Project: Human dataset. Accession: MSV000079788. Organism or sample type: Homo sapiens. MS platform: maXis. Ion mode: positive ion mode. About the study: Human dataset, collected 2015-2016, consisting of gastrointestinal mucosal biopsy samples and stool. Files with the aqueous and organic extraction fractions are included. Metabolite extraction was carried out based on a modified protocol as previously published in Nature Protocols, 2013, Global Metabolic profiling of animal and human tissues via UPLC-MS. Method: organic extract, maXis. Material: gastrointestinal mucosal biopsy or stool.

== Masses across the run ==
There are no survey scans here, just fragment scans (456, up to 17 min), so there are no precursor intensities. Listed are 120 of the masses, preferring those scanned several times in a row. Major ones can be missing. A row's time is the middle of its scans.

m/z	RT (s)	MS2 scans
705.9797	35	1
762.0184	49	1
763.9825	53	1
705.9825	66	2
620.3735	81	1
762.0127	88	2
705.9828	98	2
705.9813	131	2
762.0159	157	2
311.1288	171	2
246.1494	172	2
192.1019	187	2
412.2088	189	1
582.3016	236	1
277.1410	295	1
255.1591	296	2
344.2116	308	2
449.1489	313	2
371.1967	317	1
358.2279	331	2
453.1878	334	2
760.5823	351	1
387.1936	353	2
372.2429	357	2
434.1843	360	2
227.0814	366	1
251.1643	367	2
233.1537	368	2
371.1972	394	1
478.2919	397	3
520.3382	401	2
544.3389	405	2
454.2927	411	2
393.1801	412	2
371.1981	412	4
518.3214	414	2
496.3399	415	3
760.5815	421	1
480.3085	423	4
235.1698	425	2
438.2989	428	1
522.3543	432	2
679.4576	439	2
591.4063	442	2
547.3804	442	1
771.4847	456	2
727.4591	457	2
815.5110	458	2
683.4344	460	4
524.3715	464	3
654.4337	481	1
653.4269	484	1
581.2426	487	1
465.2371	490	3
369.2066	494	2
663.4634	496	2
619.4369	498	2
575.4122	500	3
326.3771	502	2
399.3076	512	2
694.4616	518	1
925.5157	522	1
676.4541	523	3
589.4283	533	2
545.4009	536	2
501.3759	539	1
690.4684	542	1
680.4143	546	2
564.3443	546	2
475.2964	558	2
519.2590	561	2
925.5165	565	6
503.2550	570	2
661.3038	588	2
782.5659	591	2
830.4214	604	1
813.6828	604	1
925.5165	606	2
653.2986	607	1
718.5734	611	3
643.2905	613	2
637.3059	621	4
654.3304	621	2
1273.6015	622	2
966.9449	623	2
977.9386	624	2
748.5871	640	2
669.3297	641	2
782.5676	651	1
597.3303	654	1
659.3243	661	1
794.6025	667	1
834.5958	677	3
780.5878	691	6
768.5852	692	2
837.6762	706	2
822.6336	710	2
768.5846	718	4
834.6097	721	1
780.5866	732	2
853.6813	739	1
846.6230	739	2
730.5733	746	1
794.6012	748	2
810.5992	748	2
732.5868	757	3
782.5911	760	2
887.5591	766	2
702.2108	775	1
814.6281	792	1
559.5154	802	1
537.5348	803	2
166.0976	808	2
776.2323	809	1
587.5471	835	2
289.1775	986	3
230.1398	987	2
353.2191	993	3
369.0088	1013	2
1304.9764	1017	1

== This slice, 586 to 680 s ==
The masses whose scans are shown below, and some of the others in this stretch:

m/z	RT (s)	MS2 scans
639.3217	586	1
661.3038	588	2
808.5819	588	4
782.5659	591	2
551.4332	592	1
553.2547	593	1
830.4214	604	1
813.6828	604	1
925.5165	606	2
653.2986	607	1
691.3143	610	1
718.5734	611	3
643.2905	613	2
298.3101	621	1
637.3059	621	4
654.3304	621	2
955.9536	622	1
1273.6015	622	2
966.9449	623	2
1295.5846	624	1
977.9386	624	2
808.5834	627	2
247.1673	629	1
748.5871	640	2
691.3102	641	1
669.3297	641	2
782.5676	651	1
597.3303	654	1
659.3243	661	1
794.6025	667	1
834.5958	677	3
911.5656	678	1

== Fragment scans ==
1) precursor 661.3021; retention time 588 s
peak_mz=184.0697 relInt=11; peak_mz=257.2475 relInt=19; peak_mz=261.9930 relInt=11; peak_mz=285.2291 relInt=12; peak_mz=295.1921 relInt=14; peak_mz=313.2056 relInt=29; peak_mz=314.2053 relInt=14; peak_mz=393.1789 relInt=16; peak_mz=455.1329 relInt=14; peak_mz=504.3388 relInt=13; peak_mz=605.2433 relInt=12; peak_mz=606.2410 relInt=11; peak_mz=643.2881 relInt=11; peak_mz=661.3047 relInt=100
Mass differences fit H2O to 643.2881, C4H8 to 605.2433.

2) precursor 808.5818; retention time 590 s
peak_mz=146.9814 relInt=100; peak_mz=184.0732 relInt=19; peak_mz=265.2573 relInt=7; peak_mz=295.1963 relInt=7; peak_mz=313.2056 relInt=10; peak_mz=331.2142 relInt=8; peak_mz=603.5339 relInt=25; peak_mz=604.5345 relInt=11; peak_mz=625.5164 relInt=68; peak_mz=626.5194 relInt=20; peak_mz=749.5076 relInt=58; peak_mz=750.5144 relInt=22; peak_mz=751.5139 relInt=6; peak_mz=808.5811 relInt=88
Composition C44H84NNaO8P+; not identified further. (p = 0.95). Likely class: Glycerophospholipids.
Peak formulas, by exact mass:
146.9814 C2H5NaO4P+
749.5076 C41H75NaO8P+ loss of C3H9N
808.5811 precursor

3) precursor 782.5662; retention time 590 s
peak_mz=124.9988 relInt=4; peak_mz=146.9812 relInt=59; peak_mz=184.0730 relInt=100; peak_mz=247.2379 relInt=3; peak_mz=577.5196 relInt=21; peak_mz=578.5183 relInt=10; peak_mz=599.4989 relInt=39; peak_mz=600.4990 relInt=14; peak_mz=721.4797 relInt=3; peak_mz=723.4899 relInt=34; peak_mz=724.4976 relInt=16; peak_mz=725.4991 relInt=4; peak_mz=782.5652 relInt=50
Composition C42H82NNaO8P+; not identified further. (p = 0.97). Likely class: Glycerophospholipids.
Peak formulas, by exact mass:
146.9812 C2H5NaO4P+
723.4899 C39H73NaO8P+ loss of C3H9N
782.5652 precursor

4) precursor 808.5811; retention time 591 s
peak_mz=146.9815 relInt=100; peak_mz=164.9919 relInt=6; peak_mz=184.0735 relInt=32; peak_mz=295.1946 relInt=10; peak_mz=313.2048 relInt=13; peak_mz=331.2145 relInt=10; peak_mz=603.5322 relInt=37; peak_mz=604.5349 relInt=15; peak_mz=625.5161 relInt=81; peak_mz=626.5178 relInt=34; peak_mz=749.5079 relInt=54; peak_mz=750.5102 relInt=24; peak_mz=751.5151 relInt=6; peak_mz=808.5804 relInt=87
Composition C44H84NNaO8P+; not identified further. (p = 0.95). Likely class: Glycerophospholipids.
Peak formulas, by exact mass:
146.9815 C2H5NaO4P+
164.9919 C2H7NaO5P+
749.5079 C41H75NaO8P+ loss of C3H9N
808.5804 precursor

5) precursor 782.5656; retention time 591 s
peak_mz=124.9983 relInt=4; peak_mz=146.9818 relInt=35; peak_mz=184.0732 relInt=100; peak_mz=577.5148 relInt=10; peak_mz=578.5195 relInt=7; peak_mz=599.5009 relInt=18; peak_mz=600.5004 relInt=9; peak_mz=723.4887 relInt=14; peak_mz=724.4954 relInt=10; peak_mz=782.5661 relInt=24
Composition C42H82NNaO8P+; not identified further. (p = 0.97). Likely class: Glycerophospholipids.
Peak formulas, by exact mass:
146.9818 C2H5NaO4P+
723.4887 C39H73NaO8P+ loss of C3H9N
782.5661 precursor

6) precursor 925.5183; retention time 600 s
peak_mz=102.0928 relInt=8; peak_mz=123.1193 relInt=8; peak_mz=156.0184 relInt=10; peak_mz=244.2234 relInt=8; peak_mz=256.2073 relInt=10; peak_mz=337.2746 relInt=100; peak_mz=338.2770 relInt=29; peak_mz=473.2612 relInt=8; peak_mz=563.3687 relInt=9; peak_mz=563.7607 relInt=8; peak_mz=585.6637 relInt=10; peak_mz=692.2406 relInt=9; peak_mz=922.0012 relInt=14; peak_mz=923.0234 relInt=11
[M+H]+ of C45H82O15P2; probably CCCCCC=CCC=CCCCCCCCC(=O)OCC(O)COP(=O)(O)OCC(O)COP(=O)(O)OCC(O)COC(=O)CCCCCCCC=CCC=CCCCCC or a near isomer. (p = 0.75). Likely class: Glycerophospholipids.
Peak formulas, by exact mass:
563.3687 C29H56O8P+
Candidates for C45H82O15P2 [M+H]+, with the chance of each:
CCCCCC=CCC=CCCCCCCCC(=O)OCC(O)COP(=O)(O)OCC(O)COP(=O)(O)OCC(O)COC(=O)CCCCCCCC=CCC=CCCCCC 0.43
DLCL 36:4, CCCCCC=CC=CCCCCCCCCC(=O)OCC(O)COP(=O)(O)OCC(O)COP(=O)(O)OCC(O)COC(=O)CCCCCCCCC=CC=CCCCCC 0.04
not listed 0.53

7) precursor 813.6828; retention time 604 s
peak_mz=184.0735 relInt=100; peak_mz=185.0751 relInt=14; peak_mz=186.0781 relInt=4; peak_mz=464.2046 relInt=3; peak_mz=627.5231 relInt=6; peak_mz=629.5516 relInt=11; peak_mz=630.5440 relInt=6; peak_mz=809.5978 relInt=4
Fragments are those of a sphingomyelin. Mass fits SM 42:2;O2, C47H93N2O6P, as [M+H]+.
Peak formulas, by exact mass:
627.5231 C36H72N2O4P+

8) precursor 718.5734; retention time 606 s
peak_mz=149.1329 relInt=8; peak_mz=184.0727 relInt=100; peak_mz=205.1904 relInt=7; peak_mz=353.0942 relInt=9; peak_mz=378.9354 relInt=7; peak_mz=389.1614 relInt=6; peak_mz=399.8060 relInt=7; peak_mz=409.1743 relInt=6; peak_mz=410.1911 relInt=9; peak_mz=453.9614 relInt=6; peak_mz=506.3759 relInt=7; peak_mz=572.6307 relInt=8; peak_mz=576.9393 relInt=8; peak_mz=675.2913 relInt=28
Lipid: PC O-32:1 (C40H80NO7P, [M+H]+). Only the total of carbons and double bonds is known.
Peak formulas, by exact mass:
149.1329 C11H17+

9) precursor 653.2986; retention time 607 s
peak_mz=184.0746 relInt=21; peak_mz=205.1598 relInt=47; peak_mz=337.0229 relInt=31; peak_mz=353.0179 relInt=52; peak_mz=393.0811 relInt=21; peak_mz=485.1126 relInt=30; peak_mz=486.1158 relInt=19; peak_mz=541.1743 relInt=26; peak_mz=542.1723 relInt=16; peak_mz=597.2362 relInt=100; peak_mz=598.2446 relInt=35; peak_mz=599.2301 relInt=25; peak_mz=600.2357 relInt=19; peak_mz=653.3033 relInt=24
Tentative formulas, best first: C40H42N2NaO5+, score 0.21. Mass differences fit C4H8 to 597.2362.

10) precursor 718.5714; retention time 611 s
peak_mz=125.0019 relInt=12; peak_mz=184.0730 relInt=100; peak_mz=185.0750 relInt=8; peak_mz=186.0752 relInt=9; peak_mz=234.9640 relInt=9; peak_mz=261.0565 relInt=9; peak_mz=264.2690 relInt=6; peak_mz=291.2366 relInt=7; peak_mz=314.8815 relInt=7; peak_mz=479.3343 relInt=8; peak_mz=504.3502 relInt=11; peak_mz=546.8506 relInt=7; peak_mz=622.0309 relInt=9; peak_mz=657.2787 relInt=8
[M+H]+ of PC O-32:1, C40H80NO7P (rule-based lipid annotation).
Peak formulas, by exact mass:
264.2690 C18H34N+

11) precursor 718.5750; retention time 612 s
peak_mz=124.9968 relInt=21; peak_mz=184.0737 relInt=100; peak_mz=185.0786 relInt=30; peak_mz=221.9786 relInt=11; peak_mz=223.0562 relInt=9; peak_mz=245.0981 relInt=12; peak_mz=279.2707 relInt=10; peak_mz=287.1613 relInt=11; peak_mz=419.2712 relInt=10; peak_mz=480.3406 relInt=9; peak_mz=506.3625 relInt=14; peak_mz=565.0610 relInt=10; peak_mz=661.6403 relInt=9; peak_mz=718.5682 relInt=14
[M+H]+ of PC O-32:1, C40H80NO7P (rule-based lipid annotation). Only the total of carbons and double bonds is known.
Peak formulas, by exact mass:
480.3406 C24H51NO6P+
506.3625 C26H53NO6P+
718.5682 precursor

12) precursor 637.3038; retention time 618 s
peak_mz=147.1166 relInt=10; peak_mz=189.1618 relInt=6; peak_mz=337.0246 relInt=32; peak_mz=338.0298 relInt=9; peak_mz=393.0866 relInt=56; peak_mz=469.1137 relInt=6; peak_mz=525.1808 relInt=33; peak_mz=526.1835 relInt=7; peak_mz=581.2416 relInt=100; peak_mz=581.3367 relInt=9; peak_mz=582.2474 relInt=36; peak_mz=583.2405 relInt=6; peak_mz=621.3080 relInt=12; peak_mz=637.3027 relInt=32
Ion formula probably C33H51O8P2+. (p = 0.58).
Peak formulas, by exact mass:
147.1166 C11H15+
189.1618 C14H21+
393.0866 C15H23O8P2+
469.1137 C21H27O8P2+
525.1808 C25H35O8P2+
581.2416 C29H43O8P2+ loss of C4H8
637.3027 precursor
Candidates for C33H50O8P2 [M+H]+, with the chance of each:
CC(C)(C)c1ccc(OP2(=O)OCC3(CO2)COP(=O)(Oc2ccc(C(C)(C)C)cc2C(C)(C)C)OC3)c(C(C)(C)C)c1 0.28
not listed 0.72

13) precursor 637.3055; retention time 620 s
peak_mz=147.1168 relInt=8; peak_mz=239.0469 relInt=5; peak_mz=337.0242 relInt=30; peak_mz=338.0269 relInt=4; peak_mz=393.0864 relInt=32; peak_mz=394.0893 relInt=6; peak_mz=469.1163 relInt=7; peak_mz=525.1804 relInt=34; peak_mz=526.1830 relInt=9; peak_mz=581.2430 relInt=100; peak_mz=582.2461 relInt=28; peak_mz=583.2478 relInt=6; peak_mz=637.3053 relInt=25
Mass differences fit C4H8 to 581.2430. Small ions: 147.1168 C11H15+.

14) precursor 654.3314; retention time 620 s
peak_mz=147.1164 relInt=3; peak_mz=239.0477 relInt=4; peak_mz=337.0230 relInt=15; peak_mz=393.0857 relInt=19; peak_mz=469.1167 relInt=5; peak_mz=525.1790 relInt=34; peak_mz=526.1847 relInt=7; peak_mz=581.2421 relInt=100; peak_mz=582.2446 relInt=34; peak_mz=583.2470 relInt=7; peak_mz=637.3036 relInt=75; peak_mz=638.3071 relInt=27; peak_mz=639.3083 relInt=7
Ion formula probably C33H54NO8P2+. The call may need more than this one scan. (p = 0.59).
Peak formulas, by exact mass:
393.0857 C15H23O8P2+
469.1167 C21H27O8P2+
525.1790 C25H35O8P2+
581.2421 C29H43O8P2+ loss of C4H11N
637.3036 C33H51O8P2+ loss of NH3
Candidates for C33H50O8P2 [M+NH4]+, with the chance of each:
CC(C)(C)c1ccc(OP2(=O)OCC3(CO2)COP(=O)(Oc2ccc(C(C)(C)C)cc2C(C)(C)C)OC3)c(C(C)(C)C)c1 0.30
not listed 0.70

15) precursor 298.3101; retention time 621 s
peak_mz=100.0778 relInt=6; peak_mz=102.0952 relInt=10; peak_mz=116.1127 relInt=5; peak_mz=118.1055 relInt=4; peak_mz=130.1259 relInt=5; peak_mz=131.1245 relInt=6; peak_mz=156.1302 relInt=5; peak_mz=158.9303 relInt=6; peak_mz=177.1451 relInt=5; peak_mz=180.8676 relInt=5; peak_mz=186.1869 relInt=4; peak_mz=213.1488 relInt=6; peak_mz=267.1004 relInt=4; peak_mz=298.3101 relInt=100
Ion formula probably C19H40NO+.

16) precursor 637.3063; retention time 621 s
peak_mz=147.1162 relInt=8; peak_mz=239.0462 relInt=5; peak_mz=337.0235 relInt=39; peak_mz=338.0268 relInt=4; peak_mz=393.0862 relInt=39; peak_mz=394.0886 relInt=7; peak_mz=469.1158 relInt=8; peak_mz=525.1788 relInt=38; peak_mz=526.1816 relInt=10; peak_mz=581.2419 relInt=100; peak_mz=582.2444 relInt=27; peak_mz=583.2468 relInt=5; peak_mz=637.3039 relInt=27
Mass differences fit C4H8 to 581.2419. Small ions: 147.1162 C11H15+.

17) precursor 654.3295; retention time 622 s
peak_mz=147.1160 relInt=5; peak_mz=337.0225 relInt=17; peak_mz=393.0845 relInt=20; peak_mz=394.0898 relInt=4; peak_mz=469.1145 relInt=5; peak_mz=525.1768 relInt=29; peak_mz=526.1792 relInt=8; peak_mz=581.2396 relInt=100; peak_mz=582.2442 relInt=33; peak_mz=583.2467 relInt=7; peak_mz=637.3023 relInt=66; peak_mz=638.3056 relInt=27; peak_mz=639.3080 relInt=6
Ion formula probably C33H54NO8P2+. The call may need more than this one scan. (p = 0.60).
Peak formulas, by exact mass:
147.1160 C11H15+
393.0845 C15H23O8P2+
469.1145 C21H27O8P2+
525.1768 C25H35O8P2+
581.2396 C29H43O8P2+ loss of C4H11N
637.3023 C33H51O8P2+ loss of NH3
Candidates for C33H50O8P2 [M+NH4]+, with the chance of each:
CC(C)(C)c1ccc(OP2(=O)OCC3(CO2)COP(=O)(Oc2ccc(C(C)(C)C)cc2C(C)(C)C)OC3)c(C(C)(C)C)c1 0.30
not listed 0.70

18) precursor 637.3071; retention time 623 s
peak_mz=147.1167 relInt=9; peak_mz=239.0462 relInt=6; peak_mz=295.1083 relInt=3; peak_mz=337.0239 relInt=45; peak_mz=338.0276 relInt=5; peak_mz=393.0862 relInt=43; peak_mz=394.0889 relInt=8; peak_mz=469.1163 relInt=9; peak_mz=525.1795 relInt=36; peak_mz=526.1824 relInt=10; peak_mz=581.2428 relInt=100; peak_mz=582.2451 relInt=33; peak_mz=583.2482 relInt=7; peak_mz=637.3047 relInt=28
Mass differences fit C4H8 to 581.2428. Small ions: 147.1167 C11H15+.

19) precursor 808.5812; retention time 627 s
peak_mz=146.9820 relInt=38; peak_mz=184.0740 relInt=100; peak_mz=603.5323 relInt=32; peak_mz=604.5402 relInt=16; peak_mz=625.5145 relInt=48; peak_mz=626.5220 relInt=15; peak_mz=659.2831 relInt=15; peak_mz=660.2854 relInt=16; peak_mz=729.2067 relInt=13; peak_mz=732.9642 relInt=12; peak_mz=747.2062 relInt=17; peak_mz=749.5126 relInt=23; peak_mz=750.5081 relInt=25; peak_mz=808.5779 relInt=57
Likely the lipid PC 38:5 (C46H82NO8P, [M+H]+). (p = 0.75).
Peak formulas, by exact mass:
603.5323 C39H71O4+
626.5220 C37H73NO4P+
749.5126 C43H74O8P+ loss of C3H9N
750.5081 C42H73NO8P+ loss of C4H10
808.5779 precursor

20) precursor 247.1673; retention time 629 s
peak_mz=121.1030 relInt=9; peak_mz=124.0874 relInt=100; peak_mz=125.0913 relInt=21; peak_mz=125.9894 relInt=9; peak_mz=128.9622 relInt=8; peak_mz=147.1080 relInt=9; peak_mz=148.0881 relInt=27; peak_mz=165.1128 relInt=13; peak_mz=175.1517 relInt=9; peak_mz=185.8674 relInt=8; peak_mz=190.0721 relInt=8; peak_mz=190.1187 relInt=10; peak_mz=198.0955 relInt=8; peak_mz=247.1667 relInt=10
Ion formula probably C12H19N6+. The call may need more than this one scan. (p = 0.75).
Peak formulas, by exact mass:
124.0874 C6H10N3+
165.1128 C8H13N4+ loss of C4H6N2
247.1667 precursor

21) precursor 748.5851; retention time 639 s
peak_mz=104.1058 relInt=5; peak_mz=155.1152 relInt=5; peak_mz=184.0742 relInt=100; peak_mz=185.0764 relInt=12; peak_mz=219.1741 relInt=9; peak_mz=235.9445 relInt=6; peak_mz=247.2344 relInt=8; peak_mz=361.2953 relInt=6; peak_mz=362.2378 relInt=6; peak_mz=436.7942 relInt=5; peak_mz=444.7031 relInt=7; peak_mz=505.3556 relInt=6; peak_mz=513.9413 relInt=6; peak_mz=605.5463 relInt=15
PC 33:0, C41H82NO8P, [M+H]+; phosphatidylcholine by its class-specific fragments. Only the total of carbons and double bonds is known.
Peak formulas, by exact mass:
104.1058 C5H14NO+
219.1741 C15H23O+
361.2953 C20H41O5+
605.5463 C39H73O4+

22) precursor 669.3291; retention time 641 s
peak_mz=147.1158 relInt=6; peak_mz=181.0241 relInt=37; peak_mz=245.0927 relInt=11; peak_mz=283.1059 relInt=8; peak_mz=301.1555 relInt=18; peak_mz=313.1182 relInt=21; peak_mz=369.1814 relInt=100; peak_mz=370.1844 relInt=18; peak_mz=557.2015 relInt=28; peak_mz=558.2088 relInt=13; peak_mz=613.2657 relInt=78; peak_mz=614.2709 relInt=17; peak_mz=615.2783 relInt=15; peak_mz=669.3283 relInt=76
Tentative formulas, best first: C41H46N2NaO5+, score 0.24. Mass differences fit C4H8 to 613.2657.

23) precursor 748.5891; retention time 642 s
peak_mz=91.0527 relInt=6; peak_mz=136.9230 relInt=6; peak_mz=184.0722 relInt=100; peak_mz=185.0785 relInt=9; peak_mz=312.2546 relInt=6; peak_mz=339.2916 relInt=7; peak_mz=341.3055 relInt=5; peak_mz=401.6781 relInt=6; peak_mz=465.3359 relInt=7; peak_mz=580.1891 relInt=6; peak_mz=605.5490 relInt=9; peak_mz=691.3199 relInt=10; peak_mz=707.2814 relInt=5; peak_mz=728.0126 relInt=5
Likely the lipid PC 33:0 (C41H82NO8P, [M+H]+). A better scan would help confirm this. (p = 0.70).
Peak formulas, by exact mass:
91.0527 C7H7+
312.2546 C18H34NO3+
341.3055 C21H41O3+
465.3359 C24H50O6P+
605.5490 C39H73O4+

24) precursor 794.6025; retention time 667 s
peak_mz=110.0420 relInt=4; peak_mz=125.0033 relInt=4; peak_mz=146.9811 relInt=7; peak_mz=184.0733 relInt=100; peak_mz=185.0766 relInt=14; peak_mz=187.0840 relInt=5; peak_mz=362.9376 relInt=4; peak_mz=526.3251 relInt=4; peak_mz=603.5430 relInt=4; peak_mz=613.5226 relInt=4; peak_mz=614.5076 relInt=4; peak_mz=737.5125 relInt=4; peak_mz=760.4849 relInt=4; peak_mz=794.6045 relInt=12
Likely the lipid PC O-38:5 (C46H84NO7P, [M+H]+). (p = 0.75)

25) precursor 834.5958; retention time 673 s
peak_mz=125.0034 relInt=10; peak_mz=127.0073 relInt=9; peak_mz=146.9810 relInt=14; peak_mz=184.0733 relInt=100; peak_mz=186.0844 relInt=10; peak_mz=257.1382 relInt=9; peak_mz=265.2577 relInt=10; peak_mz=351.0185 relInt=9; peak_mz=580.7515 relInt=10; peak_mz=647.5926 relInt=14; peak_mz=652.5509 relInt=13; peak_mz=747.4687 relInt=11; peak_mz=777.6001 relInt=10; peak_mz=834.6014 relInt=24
Likely the lipid PC 40:6 (C48H84NO8P, [M+H]+). (p = 0.75).
Peak formulas, by exact mass:
257.1382 C13H21O5+
834.6014 precursor

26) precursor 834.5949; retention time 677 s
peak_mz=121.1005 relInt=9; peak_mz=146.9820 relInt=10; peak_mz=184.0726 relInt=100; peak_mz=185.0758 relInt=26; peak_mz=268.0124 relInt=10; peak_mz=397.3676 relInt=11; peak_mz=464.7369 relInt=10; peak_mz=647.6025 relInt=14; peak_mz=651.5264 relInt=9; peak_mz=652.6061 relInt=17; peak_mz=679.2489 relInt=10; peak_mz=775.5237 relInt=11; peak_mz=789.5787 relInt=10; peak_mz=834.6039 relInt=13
Likely the lipid PC 40:6 (C48H84NO8P, [M+H]+). (p = 0.75).
Peak formulas, by exact mass:
121.1005 C9H13+
397.3676 C25H49O3+
775.5237 C45H76O8P+ loss of C3H9N
789.5787 C47H82O7P+ loss of CH3NO
834.6039 precursor

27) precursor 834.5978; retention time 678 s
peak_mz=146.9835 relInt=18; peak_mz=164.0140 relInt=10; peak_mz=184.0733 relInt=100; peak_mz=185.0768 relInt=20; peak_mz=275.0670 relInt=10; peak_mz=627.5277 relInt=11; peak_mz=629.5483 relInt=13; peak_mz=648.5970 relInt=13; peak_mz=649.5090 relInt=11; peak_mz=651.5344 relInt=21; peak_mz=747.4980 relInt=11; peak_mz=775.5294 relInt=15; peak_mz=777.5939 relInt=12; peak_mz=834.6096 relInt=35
C48H85NO8P+; most likely C48H84NO8P as [M+H]+. No structure assigned. (p = 0.82). Likely class: Glycerophospholipids.
Peak formulas, by exact mass:
146.9835 C4H4O4P+
275.0670 C11H16O6P+
629.5483 C41H73O4+
747.4980 C43H72O8P+ loss of C5H13N
775.5294 C45H76O8P+ loss of C3H9N

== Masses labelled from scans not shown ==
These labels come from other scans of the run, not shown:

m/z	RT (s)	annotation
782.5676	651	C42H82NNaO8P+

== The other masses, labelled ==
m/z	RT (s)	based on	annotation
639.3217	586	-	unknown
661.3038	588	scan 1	unknown
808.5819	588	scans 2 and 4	C44H84NNaO8P+
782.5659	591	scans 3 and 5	C42H82NNaO8P+
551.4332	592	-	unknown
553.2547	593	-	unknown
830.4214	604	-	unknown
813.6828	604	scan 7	SM 42:2;O2, C47H93N2O6P [M+H]+
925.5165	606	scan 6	likely CCCCCC=CCC=CCCCCCCCC(=O)OCC(O)COP(=O)(O)OCC(O)COP(=O)(O)OCC(O)COC(=O)CCCCCCCC=CCC=CCCCCC or an isomer, C45H82O15P2 [M+H]+
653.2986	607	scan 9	unknown
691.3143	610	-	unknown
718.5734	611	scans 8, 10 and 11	PC O-32:1, C40H80NO7P [M+H]+
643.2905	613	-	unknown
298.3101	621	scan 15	tentatively C19H40NO+
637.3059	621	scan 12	tentatively C33H51O8P2+
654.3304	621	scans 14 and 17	tentatively C33H54NO8P2+
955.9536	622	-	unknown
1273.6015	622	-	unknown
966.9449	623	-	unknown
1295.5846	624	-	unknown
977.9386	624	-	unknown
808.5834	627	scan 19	likely PC 38:5, C46H82NO8P [M+H]+
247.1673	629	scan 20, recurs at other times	tentatively C12H19N6+ (perhaps background, or a peak's tail)
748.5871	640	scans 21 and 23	PC 33:0, C41H82NO8P [M+H]+
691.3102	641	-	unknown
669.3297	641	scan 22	unknown
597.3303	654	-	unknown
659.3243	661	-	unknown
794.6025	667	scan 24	likely PC O-38:5, C46H84NO7P [M+H]+
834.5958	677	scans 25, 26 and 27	likely PC 40:6, C48H84NO8P [M+H]+
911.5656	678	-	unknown